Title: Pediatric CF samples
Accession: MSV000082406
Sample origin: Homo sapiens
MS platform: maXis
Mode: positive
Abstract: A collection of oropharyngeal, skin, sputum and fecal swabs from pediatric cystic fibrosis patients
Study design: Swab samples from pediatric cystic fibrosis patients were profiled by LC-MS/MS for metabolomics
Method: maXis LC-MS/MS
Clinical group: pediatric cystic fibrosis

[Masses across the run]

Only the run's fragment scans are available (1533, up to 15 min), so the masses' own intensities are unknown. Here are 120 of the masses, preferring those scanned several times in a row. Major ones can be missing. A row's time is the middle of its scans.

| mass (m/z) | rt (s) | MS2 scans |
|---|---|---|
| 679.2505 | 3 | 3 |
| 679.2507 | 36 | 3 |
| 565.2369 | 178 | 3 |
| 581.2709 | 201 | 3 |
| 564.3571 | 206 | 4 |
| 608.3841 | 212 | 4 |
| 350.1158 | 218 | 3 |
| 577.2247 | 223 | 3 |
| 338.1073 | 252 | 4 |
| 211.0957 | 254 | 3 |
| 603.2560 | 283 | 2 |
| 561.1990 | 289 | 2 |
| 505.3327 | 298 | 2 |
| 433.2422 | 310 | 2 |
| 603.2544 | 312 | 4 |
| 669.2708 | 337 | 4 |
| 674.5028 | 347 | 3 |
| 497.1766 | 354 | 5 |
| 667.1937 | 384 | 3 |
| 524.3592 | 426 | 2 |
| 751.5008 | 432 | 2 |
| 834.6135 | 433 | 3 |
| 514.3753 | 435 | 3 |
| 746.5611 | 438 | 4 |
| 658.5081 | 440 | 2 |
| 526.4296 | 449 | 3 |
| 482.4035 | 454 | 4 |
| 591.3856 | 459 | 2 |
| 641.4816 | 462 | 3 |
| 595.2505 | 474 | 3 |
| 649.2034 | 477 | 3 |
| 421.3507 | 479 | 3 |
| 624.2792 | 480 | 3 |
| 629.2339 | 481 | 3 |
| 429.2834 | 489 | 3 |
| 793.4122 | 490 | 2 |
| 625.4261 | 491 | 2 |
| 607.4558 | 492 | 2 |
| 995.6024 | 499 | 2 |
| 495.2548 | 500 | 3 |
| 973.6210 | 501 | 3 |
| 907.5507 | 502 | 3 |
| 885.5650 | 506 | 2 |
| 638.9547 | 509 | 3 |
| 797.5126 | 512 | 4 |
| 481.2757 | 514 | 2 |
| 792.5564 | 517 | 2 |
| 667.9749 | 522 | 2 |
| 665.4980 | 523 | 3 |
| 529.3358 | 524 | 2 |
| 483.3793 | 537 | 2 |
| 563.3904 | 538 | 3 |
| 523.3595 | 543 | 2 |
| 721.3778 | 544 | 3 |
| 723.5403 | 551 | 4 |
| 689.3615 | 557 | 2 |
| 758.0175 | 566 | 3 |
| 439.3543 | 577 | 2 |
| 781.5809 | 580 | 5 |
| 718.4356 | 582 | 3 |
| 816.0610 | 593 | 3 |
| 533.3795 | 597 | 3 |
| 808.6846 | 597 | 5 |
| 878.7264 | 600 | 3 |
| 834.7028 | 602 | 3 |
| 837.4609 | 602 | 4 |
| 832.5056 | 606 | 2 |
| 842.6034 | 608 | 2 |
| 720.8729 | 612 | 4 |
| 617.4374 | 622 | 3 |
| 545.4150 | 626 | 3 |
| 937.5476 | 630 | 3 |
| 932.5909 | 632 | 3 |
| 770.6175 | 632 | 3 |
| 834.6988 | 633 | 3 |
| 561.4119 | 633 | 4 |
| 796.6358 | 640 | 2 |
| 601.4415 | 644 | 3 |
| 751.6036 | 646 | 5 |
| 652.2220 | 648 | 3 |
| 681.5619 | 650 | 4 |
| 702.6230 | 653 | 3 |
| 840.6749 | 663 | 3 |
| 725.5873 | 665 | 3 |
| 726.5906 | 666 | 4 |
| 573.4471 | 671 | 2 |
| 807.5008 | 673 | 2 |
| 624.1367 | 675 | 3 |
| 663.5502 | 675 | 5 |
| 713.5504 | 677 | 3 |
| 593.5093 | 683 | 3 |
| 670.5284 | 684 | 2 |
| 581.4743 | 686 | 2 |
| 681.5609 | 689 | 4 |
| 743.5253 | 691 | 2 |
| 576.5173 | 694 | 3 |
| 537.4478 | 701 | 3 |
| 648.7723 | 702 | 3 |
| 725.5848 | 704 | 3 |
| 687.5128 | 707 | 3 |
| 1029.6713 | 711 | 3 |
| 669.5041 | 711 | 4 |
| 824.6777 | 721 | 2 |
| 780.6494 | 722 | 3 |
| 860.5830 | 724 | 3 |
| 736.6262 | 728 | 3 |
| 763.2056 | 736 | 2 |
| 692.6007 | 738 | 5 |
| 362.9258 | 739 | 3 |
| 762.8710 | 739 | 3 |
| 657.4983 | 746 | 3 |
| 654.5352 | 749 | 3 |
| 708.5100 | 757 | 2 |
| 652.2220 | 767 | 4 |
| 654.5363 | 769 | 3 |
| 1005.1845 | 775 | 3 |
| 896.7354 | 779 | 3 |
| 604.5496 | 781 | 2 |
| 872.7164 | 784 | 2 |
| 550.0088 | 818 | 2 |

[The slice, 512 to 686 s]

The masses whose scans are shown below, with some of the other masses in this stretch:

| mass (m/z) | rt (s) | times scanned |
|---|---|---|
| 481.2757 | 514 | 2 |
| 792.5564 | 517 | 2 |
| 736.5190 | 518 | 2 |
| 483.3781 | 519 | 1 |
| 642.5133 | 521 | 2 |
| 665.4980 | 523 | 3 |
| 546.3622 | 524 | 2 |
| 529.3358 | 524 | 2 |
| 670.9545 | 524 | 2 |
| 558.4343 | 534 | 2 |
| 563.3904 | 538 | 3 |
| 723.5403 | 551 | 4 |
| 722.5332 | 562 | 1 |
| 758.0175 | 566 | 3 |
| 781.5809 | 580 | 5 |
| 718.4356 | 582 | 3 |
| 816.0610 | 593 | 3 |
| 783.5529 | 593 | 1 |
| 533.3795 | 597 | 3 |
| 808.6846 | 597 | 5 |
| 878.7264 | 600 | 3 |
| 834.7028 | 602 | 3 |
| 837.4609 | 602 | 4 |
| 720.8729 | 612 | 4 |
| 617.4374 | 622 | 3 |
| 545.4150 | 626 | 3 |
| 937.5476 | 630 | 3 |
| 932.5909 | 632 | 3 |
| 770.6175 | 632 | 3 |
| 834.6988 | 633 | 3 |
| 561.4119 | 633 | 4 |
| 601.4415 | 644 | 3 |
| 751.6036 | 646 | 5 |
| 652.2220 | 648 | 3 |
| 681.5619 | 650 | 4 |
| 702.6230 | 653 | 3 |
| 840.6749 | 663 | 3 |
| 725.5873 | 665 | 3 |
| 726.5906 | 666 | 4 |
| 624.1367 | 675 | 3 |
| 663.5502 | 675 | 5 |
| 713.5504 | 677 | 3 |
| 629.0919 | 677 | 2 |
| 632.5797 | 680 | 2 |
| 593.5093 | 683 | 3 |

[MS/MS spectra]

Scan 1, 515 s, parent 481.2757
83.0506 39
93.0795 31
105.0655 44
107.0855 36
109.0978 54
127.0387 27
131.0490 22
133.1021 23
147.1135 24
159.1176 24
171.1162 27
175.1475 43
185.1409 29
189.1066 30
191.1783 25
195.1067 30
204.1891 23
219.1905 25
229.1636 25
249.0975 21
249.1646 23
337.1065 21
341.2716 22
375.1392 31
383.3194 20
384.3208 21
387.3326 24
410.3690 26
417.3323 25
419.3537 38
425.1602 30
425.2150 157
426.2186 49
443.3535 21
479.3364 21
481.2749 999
Composition C24H42NaO8+; not identified further. Another ion of the same compound would help confirm this.

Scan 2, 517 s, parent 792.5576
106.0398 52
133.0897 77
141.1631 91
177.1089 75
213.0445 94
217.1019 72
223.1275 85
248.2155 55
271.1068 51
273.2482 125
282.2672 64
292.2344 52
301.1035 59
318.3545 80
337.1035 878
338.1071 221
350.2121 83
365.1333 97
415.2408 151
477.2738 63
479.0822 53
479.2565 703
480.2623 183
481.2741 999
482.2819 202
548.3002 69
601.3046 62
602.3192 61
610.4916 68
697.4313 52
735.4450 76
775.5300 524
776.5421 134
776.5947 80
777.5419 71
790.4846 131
Precursor loses NH3 to 775.5300. By mass alone: 141.1631 C10H21+. No confident formula. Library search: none.

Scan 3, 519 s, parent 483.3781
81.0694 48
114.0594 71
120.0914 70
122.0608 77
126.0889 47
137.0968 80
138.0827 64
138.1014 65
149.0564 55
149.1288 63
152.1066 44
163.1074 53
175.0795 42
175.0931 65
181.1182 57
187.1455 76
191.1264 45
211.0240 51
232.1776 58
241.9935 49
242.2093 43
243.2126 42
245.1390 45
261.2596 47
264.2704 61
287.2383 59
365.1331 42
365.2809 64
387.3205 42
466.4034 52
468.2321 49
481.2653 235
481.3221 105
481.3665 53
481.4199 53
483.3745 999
By mass alone: 163.1074 C6H15N2O3+, 152.1066 C9H14NO+, 138.1014 C7H12N3+, 81.0694 C6H9+. No confident formula. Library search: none.

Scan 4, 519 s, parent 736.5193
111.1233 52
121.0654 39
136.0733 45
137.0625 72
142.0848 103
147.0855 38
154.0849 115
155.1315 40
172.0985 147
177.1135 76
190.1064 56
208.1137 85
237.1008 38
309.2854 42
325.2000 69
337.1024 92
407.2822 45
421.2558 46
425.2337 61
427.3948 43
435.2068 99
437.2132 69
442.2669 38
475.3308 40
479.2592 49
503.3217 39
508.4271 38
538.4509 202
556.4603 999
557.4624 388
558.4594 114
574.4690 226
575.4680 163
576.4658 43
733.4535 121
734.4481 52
Ion C38H74NO12+, likely [M+H]+ of C38H73NO12; structure open.

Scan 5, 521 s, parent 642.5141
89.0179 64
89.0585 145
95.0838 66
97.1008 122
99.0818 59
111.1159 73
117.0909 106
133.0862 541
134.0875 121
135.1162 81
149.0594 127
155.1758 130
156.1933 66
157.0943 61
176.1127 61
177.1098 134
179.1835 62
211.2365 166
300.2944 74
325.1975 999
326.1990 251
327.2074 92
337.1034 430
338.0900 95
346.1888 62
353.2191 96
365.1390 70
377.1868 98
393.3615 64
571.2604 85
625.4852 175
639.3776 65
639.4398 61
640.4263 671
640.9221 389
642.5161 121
Composition C33H72NO10+; not identified further. This scan alone may not settle the call.

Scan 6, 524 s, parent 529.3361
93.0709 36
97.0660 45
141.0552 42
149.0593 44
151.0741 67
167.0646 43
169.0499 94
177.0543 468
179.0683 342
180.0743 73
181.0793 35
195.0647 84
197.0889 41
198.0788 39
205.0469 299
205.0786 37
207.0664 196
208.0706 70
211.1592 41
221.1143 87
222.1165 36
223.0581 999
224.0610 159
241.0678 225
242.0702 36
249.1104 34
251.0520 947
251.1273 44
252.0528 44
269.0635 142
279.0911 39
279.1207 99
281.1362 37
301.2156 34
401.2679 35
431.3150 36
Ion formula probably C28H49O9+. Another ion of the same compound would help confirm this.

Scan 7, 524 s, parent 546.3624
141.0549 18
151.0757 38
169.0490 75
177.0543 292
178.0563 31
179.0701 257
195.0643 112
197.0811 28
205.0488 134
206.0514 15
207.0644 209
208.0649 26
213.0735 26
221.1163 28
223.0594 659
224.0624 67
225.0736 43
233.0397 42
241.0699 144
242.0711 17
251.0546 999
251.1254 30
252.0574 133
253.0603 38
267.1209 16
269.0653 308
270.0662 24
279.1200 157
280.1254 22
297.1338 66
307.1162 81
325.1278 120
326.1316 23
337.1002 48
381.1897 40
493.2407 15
Ion C28H52NO9+, likely [M+NH4]+ of C28H48O9; structure open.
Assigned peaks: 297.1338 C15H21O6+ | 269.0653 C12H13O7+ | 251.0546 C12H11O6+ | 241.0699 C11H13O6+ | 223.0594 C11H11O5+ | 207.0644 C11H11O4+ | 205.0488 C11H9O4+ | 195.0643 C10H11O4+ | 179.0701 C10H11O3+ | 177.0543 C10H9O3+ | 169.0490 C8H9O4+

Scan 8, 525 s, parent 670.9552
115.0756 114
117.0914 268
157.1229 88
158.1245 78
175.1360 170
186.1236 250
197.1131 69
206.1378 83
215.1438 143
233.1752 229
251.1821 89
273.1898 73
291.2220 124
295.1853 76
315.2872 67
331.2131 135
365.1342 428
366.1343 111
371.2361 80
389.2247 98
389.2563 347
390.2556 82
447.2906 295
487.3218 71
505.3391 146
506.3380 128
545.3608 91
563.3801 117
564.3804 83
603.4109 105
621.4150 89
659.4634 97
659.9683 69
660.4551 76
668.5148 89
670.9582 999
By mass alone: 117.0914 C6H13O2+, 115.0756 C6H11O2+. No confident formula. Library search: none.

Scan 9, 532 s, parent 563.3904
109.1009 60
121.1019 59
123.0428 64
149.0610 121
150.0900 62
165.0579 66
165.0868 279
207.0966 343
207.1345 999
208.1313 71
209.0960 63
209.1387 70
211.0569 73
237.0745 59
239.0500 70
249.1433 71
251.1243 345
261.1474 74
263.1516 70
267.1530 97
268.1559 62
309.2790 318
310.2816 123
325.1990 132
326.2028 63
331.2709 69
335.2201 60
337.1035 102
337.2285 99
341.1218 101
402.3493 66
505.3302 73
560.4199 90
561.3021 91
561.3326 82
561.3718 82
Ion formula probably C31H56NaO7+. Another ion of the same compound would help confirm this.
Assigned peaks: 309.2790 C20H37O2+ | 261.1474 C16H21O3+ | 251.1243 C12H20NaO4+ | 237.0745 C12H13O5+ | 211.0569 C8H12NaO5+ | 209.1387 C9H21O5+ | 209.0960 C15H13O+ | 207.1345 C11H20NaO2+ | 123.0428 C7H7O2+ | 109.1009 C8H13+

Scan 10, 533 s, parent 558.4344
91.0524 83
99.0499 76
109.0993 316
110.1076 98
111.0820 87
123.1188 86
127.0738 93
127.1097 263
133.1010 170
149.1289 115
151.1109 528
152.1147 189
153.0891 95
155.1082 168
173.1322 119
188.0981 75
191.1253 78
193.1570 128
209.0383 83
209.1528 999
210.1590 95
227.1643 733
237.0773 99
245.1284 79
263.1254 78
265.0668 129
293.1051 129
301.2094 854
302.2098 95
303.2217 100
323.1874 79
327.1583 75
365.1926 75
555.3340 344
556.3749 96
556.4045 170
Ion formula probably C31H60NO7+.

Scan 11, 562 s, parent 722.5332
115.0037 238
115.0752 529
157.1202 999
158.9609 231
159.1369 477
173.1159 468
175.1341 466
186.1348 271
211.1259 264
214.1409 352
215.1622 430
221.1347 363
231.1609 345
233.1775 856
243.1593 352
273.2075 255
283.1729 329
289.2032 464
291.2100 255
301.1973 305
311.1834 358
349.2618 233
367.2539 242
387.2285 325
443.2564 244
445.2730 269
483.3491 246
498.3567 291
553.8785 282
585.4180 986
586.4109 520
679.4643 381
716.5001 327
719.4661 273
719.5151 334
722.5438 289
Formula only (level 4): ion C45H72NO6+; adduct uncertain.
Assigned peaks: 586.4109 C35H56NO6+ | 498.3567 C31H48NO4+ | 349.2618 C21H35NO3+• | 311.1834 C17H27O5+ | 291.2100 C22H27+ | 289.2032 C18H27NO2+• | 273.2075 C18H27NO+• | 243.1593 C13H23O4+ | 233.1775 C15H23NO+• | 231.1609 C15H21NO+• | 175.1341 C12H17N+• | 173.1159 C9H17O3+ | 159.1369 C9H19O2+ | 115.0752 C6H11O2+

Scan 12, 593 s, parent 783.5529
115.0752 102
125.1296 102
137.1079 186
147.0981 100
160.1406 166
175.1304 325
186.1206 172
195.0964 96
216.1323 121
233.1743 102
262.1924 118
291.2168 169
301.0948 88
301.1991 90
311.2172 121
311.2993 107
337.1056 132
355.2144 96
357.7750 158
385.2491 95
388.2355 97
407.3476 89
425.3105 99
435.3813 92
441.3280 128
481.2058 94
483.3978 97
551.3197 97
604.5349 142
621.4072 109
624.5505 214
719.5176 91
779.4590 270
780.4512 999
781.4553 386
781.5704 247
By mass alone: 115.0752 C6H11O2+. No confident formula. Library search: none.

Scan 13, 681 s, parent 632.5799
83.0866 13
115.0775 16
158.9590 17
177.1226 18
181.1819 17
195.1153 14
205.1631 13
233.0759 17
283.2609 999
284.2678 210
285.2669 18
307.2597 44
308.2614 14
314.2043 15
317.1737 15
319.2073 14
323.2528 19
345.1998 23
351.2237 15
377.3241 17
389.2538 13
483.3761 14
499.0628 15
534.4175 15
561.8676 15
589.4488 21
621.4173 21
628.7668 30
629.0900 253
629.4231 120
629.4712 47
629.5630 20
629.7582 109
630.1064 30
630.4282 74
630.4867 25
Ion formula probably C37H78NO6+.
Assigned peaks: 283.2609 C18H35O2+
Ranked candidates for C37H74O6 [M+NH4]+: CCCCCCCCCCCCCCCC(=O)OCCOCCOCCOCCOCCCCCCCCCCCCC: 0.49 | none of these: 0.51

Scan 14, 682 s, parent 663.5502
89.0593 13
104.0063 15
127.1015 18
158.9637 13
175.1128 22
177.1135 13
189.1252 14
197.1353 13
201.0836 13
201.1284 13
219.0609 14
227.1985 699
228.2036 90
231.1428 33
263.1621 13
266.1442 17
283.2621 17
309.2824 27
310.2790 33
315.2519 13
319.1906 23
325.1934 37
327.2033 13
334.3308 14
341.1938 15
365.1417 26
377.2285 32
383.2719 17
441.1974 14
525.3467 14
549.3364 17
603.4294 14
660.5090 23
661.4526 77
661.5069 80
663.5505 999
Ion formula probably C41H75O6+. This scan alone may not settle the call.

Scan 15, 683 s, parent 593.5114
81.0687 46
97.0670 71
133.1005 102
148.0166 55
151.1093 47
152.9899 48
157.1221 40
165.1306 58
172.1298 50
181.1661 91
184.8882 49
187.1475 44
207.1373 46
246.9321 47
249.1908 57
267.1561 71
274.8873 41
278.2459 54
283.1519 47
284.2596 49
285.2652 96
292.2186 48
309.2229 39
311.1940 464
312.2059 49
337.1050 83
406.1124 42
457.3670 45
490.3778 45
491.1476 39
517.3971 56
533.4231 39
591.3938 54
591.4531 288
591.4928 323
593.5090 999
Ion formula probably C35H70NaO5+. Another ion of the same compound would help confirm this.

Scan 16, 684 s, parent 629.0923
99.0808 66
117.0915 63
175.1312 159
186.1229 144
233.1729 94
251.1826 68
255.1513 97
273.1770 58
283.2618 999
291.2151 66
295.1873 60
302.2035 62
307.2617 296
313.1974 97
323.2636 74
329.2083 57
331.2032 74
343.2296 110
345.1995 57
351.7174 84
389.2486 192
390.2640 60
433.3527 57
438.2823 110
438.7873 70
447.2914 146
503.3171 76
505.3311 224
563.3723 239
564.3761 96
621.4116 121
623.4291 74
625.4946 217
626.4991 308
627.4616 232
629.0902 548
By mass alone: 117.0915 C6H13O2+, 99.0808 C6H11O+. No confident formula. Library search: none.

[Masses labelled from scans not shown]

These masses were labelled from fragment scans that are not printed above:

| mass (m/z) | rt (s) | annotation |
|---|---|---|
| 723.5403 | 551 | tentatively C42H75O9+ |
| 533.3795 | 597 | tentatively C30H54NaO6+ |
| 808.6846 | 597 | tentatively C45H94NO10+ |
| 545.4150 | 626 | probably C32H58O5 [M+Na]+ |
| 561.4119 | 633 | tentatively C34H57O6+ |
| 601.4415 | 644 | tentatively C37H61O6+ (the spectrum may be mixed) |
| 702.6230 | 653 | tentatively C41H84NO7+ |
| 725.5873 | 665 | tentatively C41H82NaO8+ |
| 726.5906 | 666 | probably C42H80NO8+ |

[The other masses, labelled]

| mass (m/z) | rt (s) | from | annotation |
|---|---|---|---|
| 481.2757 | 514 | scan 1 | probably C24H42NaO8+ |
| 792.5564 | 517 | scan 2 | no label |
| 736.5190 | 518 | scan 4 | probably C38H73NO12 [M+H]+ |
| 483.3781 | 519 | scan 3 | no label |
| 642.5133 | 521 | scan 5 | probably C33H72NO10+ |
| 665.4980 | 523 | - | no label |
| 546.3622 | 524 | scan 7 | probably C28H48O9 [M+NH4]+ |
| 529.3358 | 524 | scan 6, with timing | probably [M+H]+ of the molecule that gives 546.3622 (C28H48O9) |
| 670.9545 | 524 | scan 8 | no label |
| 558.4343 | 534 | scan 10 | tentatively C31H60NO7+ |
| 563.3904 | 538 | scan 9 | tentatively C31H56NaO7+ |
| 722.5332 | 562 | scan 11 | C45H72NO6+ |
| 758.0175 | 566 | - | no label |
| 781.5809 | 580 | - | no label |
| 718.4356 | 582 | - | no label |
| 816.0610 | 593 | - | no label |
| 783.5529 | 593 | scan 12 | no label |
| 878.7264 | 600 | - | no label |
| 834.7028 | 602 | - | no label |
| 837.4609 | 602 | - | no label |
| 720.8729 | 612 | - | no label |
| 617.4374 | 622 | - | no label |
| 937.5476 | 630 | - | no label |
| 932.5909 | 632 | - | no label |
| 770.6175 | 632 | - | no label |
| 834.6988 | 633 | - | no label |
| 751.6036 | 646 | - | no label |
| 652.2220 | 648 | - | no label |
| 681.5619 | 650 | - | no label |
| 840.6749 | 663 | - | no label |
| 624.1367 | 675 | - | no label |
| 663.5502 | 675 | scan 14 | tentatively C41H75O6+ |
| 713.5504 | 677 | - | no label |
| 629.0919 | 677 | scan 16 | no label |
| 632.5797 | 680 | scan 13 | tentatively C37H78NO6+ |
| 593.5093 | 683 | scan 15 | tentatively C35H70NaO5+ |

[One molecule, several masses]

- At 524 s, 2 masses probably come from one molecule, C28H48O9: 546.3622 [M+NH4]+ and 529.3358 [M+H]+.